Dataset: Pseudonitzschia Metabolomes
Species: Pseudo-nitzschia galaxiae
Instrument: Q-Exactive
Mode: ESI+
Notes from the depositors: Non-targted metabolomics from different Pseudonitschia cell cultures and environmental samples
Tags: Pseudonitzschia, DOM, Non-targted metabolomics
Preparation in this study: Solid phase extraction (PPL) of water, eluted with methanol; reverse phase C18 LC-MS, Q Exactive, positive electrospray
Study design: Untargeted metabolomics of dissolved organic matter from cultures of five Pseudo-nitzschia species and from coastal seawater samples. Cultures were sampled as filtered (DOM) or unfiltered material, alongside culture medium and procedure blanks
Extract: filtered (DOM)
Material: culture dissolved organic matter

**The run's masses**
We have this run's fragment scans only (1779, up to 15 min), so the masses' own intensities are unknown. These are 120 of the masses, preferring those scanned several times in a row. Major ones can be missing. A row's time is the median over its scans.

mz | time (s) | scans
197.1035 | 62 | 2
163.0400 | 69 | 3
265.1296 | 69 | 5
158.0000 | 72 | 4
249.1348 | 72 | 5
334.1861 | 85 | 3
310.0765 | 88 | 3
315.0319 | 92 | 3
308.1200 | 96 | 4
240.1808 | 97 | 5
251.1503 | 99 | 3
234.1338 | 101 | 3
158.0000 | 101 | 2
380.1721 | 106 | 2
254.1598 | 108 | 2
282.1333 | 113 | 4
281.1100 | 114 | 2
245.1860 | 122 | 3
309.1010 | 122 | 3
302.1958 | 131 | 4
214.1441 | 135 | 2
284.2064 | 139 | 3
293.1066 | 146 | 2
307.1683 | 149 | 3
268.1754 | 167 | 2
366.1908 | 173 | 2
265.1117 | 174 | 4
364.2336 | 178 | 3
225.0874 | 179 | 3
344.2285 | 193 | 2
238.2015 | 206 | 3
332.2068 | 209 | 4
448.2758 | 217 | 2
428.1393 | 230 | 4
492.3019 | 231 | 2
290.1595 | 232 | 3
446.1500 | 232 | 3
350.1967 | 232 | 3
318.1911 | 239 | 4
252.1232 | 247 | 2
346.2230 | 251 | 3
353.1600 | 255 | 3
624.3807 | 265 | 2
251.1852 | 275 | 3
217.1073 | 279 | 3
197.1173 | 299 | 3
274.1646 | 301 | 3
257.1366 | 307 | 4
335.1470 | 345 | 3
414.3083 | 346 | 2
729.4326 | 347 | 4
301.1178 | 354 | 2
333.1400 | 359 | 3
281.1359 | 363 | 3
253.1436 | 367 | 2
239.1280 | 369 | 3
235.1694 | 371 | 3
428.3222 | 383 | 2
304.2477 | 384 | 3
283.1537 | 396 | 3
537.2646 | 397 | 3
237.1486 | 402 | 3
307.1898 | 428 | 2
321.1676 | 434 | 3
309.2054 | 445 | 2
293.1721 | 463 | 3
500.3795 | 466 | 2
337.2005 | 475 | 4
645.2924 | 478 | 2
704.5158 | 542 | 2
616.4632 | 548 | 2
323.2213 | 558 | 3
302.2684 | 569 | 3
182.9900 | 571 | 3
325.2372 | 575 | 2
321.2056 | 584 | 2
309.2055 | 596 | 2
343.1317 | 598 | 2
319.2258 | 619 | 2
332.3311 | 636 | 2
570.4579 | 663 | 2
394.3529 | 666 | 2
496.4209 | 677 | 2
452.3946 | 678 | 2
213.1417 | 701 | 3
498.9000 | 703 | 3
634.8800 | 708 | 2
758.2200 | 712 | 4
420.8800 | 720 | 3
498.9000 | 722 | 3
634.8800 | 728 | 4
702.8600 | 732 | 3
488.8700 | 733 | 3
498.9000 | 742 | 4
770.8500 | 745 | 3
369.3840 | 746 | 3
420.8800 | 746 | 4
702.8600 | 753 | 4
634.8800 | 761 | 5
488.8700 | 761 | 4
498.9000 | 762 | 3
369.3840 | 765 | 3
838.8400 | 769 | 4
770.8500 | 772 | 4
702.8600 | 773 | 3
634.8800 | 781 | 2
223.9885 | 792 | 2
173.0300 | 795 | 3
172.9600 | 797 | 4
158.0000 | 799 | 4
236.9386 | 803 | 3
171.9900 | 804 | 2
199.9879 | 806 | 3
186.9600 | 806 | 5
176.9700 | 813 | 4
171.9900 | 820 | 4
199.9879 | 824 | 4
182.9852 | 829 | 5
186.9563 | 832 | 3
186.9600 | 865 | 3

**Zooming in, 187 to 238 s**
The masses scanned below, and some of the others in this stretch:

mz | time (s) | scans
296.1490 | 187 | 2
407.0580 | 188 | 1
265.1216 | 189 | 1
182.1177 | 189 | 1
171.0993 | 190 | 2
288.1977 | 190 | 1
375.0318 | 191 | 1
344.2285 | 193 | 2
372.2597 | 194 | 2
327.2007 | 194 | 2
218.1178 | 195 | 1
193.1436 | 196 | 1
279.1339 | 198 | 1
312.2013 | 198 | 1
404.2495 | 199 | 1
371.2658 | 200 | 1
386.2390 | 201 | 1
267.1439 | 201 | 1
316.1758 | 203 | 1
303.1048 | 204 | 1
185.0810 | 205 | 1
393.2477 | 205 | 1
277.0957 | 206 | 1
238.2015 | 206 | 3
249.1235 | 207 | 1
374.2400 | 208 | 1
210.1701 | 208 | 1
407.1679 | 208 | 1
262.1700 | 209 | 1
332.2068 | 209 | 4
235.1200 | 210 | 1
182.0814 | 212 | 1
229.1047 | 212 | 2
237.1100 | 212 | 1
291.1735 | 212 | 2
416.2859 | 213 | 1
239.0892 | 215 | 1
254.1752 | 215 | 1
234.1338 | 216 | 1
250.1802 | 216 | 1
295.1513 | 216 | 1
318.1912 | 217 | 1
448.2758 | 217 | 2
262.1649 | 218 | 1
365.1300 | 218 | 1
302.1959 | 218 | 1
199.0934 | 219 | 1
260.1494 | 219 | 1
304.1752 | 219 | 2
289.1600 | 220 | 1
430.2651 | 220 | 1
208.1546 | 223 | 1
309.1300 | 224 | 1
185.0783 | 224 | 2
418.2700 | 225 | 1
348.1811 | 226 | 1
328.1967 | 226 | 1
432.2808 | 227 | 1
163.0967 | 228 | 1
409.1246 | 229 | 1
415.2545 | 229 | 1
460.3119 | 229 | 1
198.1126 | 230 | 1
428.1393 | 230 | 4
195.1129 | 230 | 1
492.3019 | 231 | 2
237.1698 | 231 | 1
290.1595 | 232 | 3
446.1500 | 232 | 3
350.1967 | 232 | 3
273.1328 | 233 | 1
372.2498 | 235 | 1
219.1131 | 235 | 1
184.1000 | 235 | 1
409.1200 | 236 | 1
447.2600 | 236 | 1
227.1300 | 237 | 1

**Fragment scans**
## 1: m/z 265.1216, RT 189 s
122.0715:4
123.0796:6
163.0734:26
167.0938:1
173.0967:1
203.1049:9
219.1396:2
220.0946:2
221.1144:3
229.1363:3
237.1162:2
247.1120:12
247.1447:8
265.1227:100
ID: Tentative composition C18H17O2+. This spectrum alone may not be enough to confirm it.

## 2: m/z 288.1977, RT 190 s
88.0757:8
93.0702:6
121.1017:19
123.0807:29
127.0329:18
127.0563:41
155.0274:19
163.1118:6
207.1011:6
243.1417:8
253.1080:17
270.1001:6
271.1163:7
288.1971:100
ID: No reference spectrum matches. No formula scored well. Fragments with one fitting formula: 123.0807 C8H11O+, 121.1017 C9H13+, 93.0702 C7H9+, 88.0757 C4H10NO+.

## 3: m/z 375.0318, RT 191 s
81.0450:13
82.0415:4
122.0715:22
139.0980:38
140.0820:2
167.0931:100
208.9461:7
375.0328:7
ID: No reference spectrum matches. No formula scored well. Fragments with one fitting formula: 139.0980 C6H11N4+, 81.0450 C4H5N2+.

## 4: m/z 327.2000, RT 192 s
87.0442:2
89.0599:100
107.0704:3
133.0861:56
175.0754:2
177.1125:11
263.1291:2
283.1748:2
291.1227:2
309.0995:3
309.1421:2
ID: [M+H]+ of C14H30O8; a weak lead is heptaethylene glycol, OCCOCCOCCOCCOCCOCCOCCO or something close to it. (p = 0.70).
Ranked candidates for C14H30O8 [M+H]+:
- heptaethylene glycol, OCCOCCOCCOCCOCCOCCOCCO (0.14)
- none of these (0.86)
Fragment ions:
- 89.0599 = C4H9O2+
- 133.0861 = C6H13O3+ (loss of C8H18O5)
- 177.1125 = C8H17O4+ (loss of C6H14O4)

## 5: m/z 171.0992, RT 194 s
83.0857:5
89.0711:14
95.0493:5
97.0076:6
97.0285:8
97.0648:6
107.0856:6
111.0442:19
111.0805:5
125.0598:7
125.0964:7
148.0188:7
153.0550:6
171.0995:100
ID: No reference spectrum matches. No formula scored well. Fragments with one fitting formula: 125.0598 C7H9O2+, 111.0442 C6H7O2+, 97.0285 C5H5O2+, 95.0493 C6H7O+.

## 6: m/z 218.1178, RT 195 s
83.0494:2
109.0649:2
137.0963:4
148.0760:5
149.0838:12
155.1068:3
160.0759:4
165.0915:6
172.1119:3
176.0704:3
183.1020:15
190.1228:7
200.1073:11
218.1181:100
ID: The ion is C13H16NO2+. (p = 0.99).
Fragment ions:
- 83.0494 = C5H7O+ (loss of C8H9NO)
- 109.0649 = C7H9O+ (loss of C6H7NO)
- 137.0963 = C9H13O+ (loss of C4H3NO)
- 148.0760 = C9H10NO+ (loss of C4H6O)
- 149.0838 = C9H11NO+•
- 160.0759 = C10H10NO+ (loss of C3H6O)
- 165.0915 = C10H13O2+ (loss of C3H3N)
- 172.1119 = C12H14N+ (loss of CH2O2)
- 176.0704 = C10H10NO2+ (loss of C3H6)
- 190.1228 = C12H16NO+ (loss of CO)
- 200.1073 = C13H14NO+ (loss of H2O)
- 218.1181 = precursor

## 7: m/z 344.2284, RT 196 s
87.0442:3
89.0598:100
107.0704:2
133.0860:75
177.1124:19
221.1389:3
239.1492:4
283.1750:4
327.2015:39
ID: Appears at about the same time as scan 4, and the two masses fit one molecule, C14H30O8, as [M+H]+ there and [M+NH4]+ here. Best structure, with high confidence: heptaethylene glycol, OCCOCCOCCOCCOCCOCCOCCO (C14H30O8, [M+NH4]+). (p = 0.96).
Ranked candidates for C14H30O8 [M+NH4]+:
- heptaethylene glycol, OCCOCCOCCOCCOCCOCCOCCO (0.96)
- none of these (0.04)
Fragment ions:
- 89.0598 = C4H9O2+
- 133.0860 = C6H13O3+
- 177.1124 = C8H17O4+
- 239.1492 = C10H23O6+ (loss of C4H11NO2)
- 327.2015 = C14H31O8+ (loss of NH3)

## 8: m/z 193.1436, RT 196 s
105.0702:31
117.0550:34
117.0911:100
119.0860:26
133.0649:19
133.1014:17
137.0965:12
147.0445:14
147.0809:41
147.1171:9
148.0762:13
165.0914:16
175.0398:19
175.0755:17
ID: C9H21O4+; most likely C9H20O4 as [M+H]+. No structure assigned.

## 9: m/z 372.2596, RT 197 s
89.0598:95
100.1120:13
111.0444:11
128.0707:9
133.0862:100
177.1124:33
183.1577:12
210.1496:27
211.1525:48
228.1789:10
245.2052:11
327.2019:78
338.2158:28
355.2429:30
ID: C16H38NO8+; most likely C16H34O8 as [M+NH4]+. No structure assigned. (p = 0.89).
Ranked candidates for C16H34O8 [M+NH4]+:
- CCOCCOCCOCCOCCOCCOCCOCCO (0.20)
- none of these (0.80)
Fragment ions:
- 89.0598 = C4H9O2+
- 111.0444 = C6H7O2+
- 133.0862 = C6H13O3+
- 177.1124 = C8H17O4+
- 327.2019 = C14H31O8+ (loss of C2H7N)

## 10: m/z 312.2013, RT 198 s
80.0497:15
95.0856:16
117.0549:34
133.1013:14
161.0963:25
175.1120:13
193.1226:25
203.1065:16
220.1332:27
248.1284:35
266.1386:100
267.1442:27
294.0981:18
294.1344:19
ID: The ion is C13H30NO7+. This scan alone may not settle the call.

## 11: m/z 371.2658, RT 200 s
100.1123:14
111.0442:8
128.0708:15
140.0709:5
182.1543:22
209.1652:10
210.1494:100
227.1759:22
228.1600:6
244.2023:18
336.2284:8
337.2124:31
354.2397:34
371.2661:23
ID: Likely N'-[6-[(6-amino-6-oxohexanoyl)amino]hexyl]hexanediamide, NC(=O)CCCCC(=O)NCCCCCCNC(=O)CCCCC(N)=O (C18H34N4O4, [M+H]+). (p = 0.76).
Ranked candidates for C18H34N4O4 [M+H]+:
- N'-[6-[(6-amino-6-oxohexanoyl)amino]hexyl]hexanediamide, NC(=O)CCCCC(=O)NCCCCCCNC(=O)CCCCC(N)=O (0.76)
- none of these (0.24)
Fragment ions:
- 100.1123 = C6H14N+
- 111.0442 = C6H7O2+
- 128.0708 = C6H10NO2+
- 140.0709 = C7H10NO2+
- 182.1543 = C11H20NO+ (loss of C7H15N3O3)
- 209.1652 = C12H21N2O+ (loss of C6H14N2O3)
- 210.1494 = C12H20NO2+ (loss of C6H15N3O2)
- 227.1759 = C12H23N2O2+ (loss of C6H12N2O2)
- 228.1600 = C12H22NO3+ (loss of C6H13N3O)
- 244.2023 = C12H26N3O2+ (loss of C6H9NO2)
- 336.2284 = C18H30N3O3+ (loss of H2O + NH3)
- 354.2397 = C18H32N3O4+ (loss of NH3)
- 371.2661 = precursor

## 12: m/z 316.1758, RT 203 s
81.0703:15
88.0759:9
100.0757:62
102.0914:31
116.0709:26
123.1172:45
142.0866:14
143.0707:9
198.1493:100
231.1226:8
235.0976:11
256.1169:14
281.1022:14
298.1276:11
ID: C15H26NO6+; most likely C15H25NO6 as [M+H]+. No structure assigned. (p = 0.90).
Ranked candidates for C15H25NO6 [M+H]+:
- CC1(C)CC(OC(=O)CCC(=O)O)CC(C)(C)N1CC(=O)O (in silico) (0.17)
- C=CC(=O)OCCOC(=O)OC1CC(C)(C)N(O)C(C)(C)C1 (0.05)
- none of these (0.78)
Fragment ions:
- 81.0703 = C6H9+
- 88.0759 = C4H10NO+
- 100.0757 = C5H10NO+
- 102.0914 = C5H12NO+
- 116.0709 = C5H10NO2+
- 123.1172 = C9H15+ (loss of C6H11NO6)
- 142.0866 = C7H12NO2+ (loss of C8H14O4)
- 143.0707 = C7H11O3+ (loss of C8H15NO3)
- 198.1493 = C11H20NO2+ (loss of C4H6O4)
- 231.1226 = C11H19O5+ (loss of C4H7NO)
- 235.0976 = C13H15O4+
- 256.1169 = C12H18NO5+ (loss of C3H8O)

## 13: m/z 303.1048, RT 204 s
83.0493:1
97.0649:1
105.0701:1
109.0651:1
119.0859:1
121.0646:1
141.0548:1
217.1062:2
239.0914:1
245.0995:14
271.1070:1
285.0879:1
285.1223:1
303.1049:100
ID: Tentative composition C11H20NaO8+. This scan alone may not settle the call. (p = 0.79).
Fragment ions:
- 83.0493 = C5H7O+
- 97.0649 = C6H9O+
- 105.0701 = C8H9+
- 109.0651 = C7H9O+
- 119.0859 = C9H11+
- 121.0646 = C8H9O+
- 141.0548 = C7H9O3+
- 217.1062 = C10H17O5+ (loss of CH3NaO3)
- 245.0995 = C9H18NaO6+ (loss of C2H2O2)
- 303.1049 = precursor

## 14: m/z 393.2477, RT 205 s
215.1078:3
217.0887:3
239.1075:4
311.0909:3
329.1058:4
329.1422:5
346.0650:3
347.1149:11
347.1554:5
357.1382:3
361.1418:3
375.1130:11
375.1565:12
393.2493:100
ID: The ion is C18H34N4NaO4+. Another ion of the same compound would help confirm this.

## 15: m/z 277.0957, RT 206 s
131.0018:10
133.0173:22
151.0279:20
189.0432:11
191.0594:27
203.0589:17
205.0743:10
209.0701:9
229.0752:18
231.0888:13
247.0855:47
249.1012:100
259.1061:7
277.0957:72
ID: Probably not a sample metabolite as such: calcium adduct ion, CaC10H21O6+. (p = 0.95)

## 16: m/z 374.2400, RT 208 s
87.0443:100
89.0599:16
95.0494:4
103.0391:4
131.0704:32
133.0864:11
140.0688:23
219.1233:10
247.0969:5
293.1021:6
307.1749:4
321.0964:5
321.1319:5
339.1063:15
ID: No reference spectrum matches. No formula scored well. Fragments with one fitting formula: 133.0864 C6H13O3+, 131.0704 C6H11O3+, 89.0599 C4H9O2+, 87.0443 C4H7O2+. Commonly read as 89.0599 (polyethylene glycol unit), though other structures fit.

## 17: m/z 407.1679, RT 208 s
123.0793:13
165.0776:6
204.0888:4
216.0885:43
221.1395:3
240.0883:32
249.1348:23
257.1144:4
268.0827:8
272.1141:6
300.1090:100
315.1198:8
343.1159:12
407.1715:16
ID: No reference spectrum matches. No formula scored well.

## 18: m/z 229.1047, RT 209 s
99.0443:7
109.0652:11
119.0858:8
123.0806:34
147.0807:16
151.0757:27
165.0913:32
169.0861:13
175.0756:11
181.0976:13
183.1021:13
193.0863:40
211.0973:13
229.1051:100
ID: Tentative composition C9H18NaO5+. (p = 0.65).
Fragment ions:
- 99.0443 = C5H7O2+
- 109.0652 = C7H9O+
- 119.0858 = C9H11+
- 123.0806 = C8H11O+
- 151.0757 = C9H11O2+
- 169.0861 = C9H13O3+
- 229.1051 = precursor

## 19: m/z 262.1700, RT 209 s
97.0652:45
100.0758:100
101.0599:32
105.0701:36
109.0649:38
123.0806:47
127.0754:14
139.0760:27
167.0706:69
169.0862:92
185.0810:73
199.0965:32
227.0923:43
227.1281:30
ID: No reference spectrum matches. No formula scored well. Fragments with one fitting formula: 100.0758 C5H10NO+, 97.0652 C6H9O+.

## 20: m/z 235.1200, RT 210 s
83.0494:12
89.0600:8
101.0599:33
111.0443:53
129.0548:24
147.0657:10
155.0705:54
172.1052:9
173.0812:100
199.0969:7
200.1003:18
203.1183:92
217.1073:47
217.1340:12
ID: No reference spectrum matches. No formula scored well. Fragments with one fitting formula: 101.0599 C5H9O2+, 89.0600 C4H9O2+, 83.0494 C5H7O+.

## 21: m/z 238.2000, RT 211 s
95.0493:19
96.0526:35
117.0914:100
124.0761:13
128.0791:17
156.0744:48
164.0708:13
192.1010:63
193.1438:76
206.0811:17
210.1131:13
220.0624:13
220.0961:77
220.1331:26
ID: Tentative composition C11H28NO4+.

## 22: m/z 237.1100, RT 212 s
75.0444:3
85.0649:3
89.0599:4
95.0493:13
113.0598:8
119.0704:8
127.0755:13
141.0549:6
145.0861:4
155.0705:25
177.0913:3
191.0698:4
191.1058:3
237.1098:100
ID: C11H18NaO4+; most likely C11H18O4 as [M+Na]+. No structure assigned. (p = 0.82).
Fragment ions:
- 75.0444 = C3H7O2+ (loss of C8H11NaO2)
- 85.0649 = C5H9O+ (loss of C6H9NaO3)
- 89.0599 = C4H9O2+ (loss of C7H9NaO2)
- 95.0493 = C6H7O+ (loss of C5H11NaO3)
- 113.0598 = C6H9O2+ (loss of C5H9NaO2)
- 119.0704 = C5H11O3+ (loss of C6H7NaO)
- 127.0755 = C7H11O2+ (loss of C4H7NaO2)
- 141.0549 = C7H9O3+ (loss of C4H9NaO)
- 145.0861 = C7H13O3+ (loss of C4H5NaO)
- 155.0705 = C8H11O3+ (loss of C3H7NaO)
- 177.0913 = C11H13O2+
- 237.1098 = precursor

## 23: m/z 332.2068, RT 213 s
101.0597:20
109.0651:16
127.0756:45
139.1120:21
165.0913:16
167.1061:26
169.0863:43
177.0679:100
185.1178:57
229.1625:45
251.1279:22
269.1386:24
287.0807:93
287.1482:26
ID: C16H30NO6+; most likely C16H26O6 as [M+NH4]+. No structure assigned. This scan alone may not settle the call. (p = 0.77).
Fragment ions:
- 101.0597 = C5H9O2+
- 109.0651 = C7H9O+
- 127.0756 = C7H11O2+
- 139.1120 = C9H15O+ (loss of C7H15NO5)
- 165.0913 = C10H13O2+
- 167.1061 = C10H15O2+ (loss of C6H15NO4)
- 169.0863 = C9H13O3+ (loss of C7H17NO3)
- 185.1178 = C10H17O3+ (loss of C6H13NO3)
- 251.1279 = C14H19O4+
- 269.1386 = C14H21O5+
- 287.1482 = C14H23O6+ (loss of C2H7N)

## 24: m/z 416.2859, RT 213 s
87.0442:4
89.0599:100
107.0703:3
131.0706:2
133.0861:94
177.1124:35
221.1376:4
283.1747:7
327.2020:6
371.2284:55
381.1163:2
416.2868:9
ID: C18H42NO9+; most likely C18H38O9 as [M+NH4]+. No structure assigned. (p = 0.84).
Ranked candidates for C18H38O9 [M+NH4]+:
- 3,6,9,12,15,18,21,24-octaoxahexacosan-1-ol, CCOCCOCCOCCOCCOCCOCCOCCOCCO (0.41)
- none of these (0.59)
Fragment ions:
- 87.0442 = C4H7O2+
- 89.0599 = C4H9O2+
- 133.0861 = C6H13O3+
- 177.1124 = C8H17O4+
- 283.1747 = C12H27O7+ (loss of C6H15NO2)
- 327.2020 = C14H31O8+ (loss of C4H11NO)
- 371.2284 = C16H35O9+ (loss of C2H7N)
- 416.2868 = precursor

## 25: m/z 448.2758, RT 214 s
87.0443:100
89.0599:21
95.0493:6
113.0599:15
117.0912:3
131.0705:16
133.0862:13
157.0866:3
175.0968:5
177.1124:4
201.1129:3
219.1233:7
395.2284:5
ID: Tentative composition C18H42NO11+. (p = 0.66).
Fragment ions:
- 87.0443 = C4H7O2+
- 89.0599 = C4H9O2+
- 95.0493 = C6H7O+
- 113.0599 = C6H9O2+
- 131.0705 = C6H11O3+
- 133.0862 = C6H13O3+
- 175.0968 = C8H15O4+
- 177.1124 = C8H17O4+
- 219.1233 = C10H19O5+
- 395.2284 = C18H35O9+ (loss of 2 H2O + NH3)

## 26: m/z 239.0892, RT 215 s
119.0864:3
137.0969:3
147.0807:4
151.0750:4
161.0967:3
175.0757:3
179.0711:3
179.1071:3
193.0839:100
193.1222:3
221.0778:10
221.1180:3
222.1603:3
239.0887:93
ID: C10H16NaO5+; most likely C10H16O5 as [M+Na]+. No structure assigned. (p = 0.90).
Fragment ions:
- 151.0750 = C9H11O2+
- 193.0839 = C9H14NaO3+ (loss of CH2O2)
- 221.0778 = C10H14NaO4+ (loss of H2O)
- 239.0887 = precursor

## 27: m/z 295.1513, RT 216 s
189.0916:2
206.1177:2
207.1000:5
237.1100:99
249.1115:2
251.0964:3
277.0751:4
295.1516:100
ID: Tentative composition C14H24NaO5+. Another ion of the same compound would help confirm this. (p = 0.51).
Fragment ions:
- 207.1000 = C10H16NaO3+ (loss of C4H8O2)
- 237.1100 = C11H18NaO4+ (loss of C3H6O)
- 295.1516 = precursor

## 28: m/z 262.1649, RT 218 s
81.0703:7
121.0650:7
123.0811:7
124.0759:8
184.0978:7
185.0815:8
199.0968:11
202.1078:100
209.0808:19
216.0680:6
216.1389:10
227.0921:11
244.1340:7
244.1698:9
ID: Tentative composition C12H24NO5+. (p = 0.58).
Fragment ions:
- 81.0703 = C6H9+ (loss of C6H15NO5)
- 121.0650 = C8H9O+
- 123.0811 = C8H11O+
- 124.0759 = C7H10NO+
- 184.0978 = C9H14NO3+
- 185.0815 = C9H13O4+
- 199.0968 = C10H15O4+
- 202.1078 = C9H16NO4+ (loss of C3H8O)

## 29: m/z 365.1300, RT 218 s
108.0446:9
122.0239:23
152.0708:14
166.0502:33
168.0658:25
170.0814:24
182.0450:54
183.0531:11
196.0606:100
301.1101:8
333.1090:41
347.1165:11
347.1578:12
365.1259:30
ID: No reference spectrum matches. No formula scored well. Fragments with one fitting formula: 170.0814 C8H12NO3+, 168.0658 C8H10NO3+, 152.0708 C8H10NO2+, 108.0446 C6H6NO+.

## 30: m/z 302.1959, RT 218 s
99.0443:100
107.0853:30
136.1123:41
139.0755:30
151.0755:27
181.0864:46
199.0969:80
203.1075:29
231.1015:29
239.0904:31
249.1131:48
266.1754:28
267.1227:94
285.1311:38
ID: Tentative composition C15H28NO5+.

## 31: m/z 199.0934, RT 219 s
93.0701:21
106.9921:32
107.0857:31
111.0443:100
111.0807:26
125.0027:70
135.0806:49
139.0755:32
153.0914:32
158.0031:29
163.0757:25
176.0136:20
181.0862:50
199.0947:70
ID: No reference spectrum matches. No formula scored well.

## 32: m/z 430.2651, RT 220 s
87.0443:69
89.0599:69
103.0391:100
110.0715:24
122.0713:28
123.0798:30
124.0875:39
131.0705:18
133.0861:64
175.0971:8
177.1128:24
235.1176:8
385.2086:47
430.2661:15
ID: C18H40NO10+; most likely C18H36O10 as [M+NH4]+. No structure assigned. (p = 0.89).
Ranked candidates for C18H36O10 [M+NH4]+:
- CCOC(=O)COCCOCCOCCOCCOCCOCCOCCO (0.35)
- COC(=O)CCOCCOCCOCCOCCOCCOCCOCCO (0.13)
- none of these (0.52)
Fragment ions:
- 87.0443 = C4H7O2+
- 89.0599 = C4H9O2+
- 103.0391 = C4H7O3+
- 123.0798 = C8H11O+
- 131.0705 = C6H11O3+
- 133.0861 = C6H13O3+
- 175.0971 = C8H15O4+
- 177.1128 = C8H17O4+
- 235.1176 = C10H19O6+
- 385.2086 = C16H33O10+ (loss of C2H7N)
- 430.2661 = precursor

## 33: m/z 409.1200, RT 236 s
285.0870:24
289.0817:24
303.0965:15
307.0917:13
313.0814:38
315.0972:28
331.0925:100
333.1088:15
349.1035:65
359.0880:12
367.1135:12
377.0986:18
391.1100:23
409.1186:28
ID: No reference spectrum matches. Formula candidates: C16H22N2NaO9+, score 0.22. Losses from the precursor: H2O to 391.1100.

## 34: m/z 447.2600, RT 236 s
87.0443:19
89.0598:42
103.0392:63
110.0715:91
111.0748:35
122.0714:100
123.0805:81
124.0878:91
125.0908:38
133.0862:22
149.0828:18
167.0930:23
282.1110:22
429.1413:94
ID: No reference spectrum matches. No formula scored well. Fragments with one fitting formula: 133.0862 C6H13O3+, 122.0714 C6H8N3+, 103.0392 C4H7O3+, 89.0598 C4H9O2+, 87.0443 C4H7O2+. Commonly read as 133.0862 (polyethylene glycol unit), 89.0598 (polyethylene glycol unit), though other structures fit.

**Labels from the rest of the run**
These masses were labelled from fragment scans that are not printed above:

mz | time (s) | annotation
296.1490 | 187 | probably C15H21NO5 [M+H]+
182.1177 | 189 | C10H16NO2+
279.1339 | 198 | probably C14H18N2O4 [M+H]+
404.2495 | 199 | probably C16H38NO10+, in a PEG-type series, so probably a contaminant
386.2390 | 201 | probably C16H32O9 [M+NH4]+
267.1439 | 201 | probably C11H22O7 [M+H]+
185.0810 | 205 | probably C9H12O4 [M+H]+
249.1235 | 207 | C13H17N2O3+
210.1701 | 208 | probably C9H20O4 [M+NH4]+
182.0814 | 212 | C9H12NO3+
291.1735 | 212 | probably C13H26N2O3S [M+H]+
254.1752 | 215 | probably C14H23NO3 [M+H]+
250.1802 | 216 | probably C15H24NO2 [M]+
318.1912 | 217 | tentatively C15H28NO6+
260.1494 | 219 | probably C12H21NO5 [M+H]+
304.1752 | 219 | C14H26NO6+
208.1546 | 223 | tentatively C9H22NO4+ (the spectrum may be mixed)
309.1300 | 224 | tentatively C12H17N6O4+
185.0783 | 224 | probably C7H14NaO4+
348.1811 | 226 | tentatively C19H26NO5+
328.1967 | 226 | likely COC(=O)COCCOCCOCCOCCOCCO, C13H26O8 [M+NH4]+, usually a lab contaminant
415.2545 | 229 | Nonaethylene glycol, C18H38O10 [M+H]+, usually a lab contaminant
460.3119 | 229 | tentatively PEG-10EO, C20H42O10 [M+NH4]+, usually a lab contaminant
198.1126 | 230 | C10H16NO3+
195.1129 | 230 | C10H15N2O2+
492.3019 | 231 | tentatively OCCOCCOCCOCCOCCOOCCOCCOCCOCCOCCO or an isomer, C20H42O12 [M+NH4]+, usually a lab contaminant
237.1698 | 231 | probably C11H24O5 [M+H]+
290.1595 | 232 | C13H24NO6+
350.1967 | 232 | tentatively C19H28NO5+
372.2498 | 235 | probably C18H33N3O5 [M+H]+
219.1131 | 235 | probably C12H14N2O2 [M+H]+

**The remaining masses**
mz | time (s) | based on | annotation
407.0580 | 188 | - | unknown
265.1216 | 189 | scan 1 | tentatively C18H17O2+
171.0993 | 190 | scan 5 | unknown
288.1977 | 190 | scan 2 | unknown
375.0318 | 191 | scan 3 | unknown
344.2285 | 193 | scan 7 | heptaethylene glycol, C14H30O8 [M+NH4]+, usually a lab contaminant
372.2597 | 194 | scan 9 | probably C16H34O8 [M+NH4]+, in a PEG-type series, so probably a contaminant
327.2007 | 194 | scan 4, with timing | probably [M+H]+ of the molecule that gives 344.2285 (heptaethylene glycol), usually a lab contaminant
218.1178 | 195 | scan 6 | C13H16NO2+
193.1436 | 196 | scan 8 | probably C9H20O4 [M+H]+
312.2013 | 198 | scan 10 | probably C13H30NO7+
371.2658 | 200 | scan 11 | likely N'-[6-[(6-amino-6-oxohexanoyl)amino]hexyl]hexanediamide, C18H34N4O4 [M+H]+, usually a lab contaminant
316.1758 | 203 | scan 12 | probably C15H25NO6 [M+H]+
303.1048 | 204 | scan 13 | tentatively C11H20NaO8+
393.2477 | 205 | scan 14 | probably C18H34N4NaO4+
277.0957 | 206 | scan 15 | probably a calcium adduct ion
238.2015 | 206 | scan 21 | tentatively C11H28NO4+
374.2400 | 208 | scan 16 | unknown
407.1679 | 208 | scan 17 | unknown
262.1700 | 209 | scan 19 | unknown
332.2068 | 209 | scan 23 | probably C16H26O6 [M+NH4]+
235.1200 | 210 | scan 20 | unknown
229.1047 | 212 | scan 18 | tentatively C9H18NaO5+
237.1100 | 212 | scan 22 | probably C11H18O4 [M+Na]+
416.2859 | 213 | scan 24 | probably C18H38O9 [M+NH4]+, in a PEG-type series, so probably a contaminant
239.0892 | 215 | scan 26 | probably C10H16O5 [M+Na]+
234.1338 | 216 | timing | probably [M+NH4]+ of the molecule that gives 239.0892 (C10H16O5)
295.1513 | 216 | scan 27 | tentatively C14H24NaO5+
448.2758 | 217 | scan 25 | tentatively C18H42NO11+, in a PEG-type series, so probably a contaminant
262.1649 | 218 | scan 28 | tentatively C12H24NO5+
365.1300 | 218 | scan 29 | unknown
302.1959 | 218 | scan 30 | tentatively C15H28NO5+
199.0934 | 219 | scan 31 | unknown
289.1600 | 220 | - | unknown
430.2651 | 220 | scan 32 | probably C18H36O10 [M+NH4]+
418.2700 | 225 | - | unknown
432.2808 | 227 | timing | probably [M+NH4]+ of the molecule that gives 415.2545 (Nonaethylene glycol), usually a lab contaminant
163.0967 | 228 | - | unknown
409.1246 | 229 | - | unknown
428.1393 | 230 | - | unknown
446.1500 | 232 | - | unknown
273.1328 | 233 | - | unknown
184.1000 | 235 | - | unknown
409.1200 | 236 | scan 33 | unknown
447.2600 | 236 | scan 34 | unknown
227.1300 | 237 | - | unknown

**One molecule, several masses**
- At 193 s, 2 masses probably come from one molecule, heptaethylene glycol (C14H30O8), usually a lab contaminant: 344.2285 [M+NH4]+ and 327.2007 [M+H]+.
- At 215 s, 2 masses probably come from one molecule, C10H16O5: 239.0892 [M+Na]+ and 234.1338 [M+NH4]+.
- At 229 s, 2 masses probably come from one molecule, Nonaethylene glycol (C18H38O10), usually a lab contaminant: 415.2545 [M+H]+ and 432.2808 [M+NH4]+.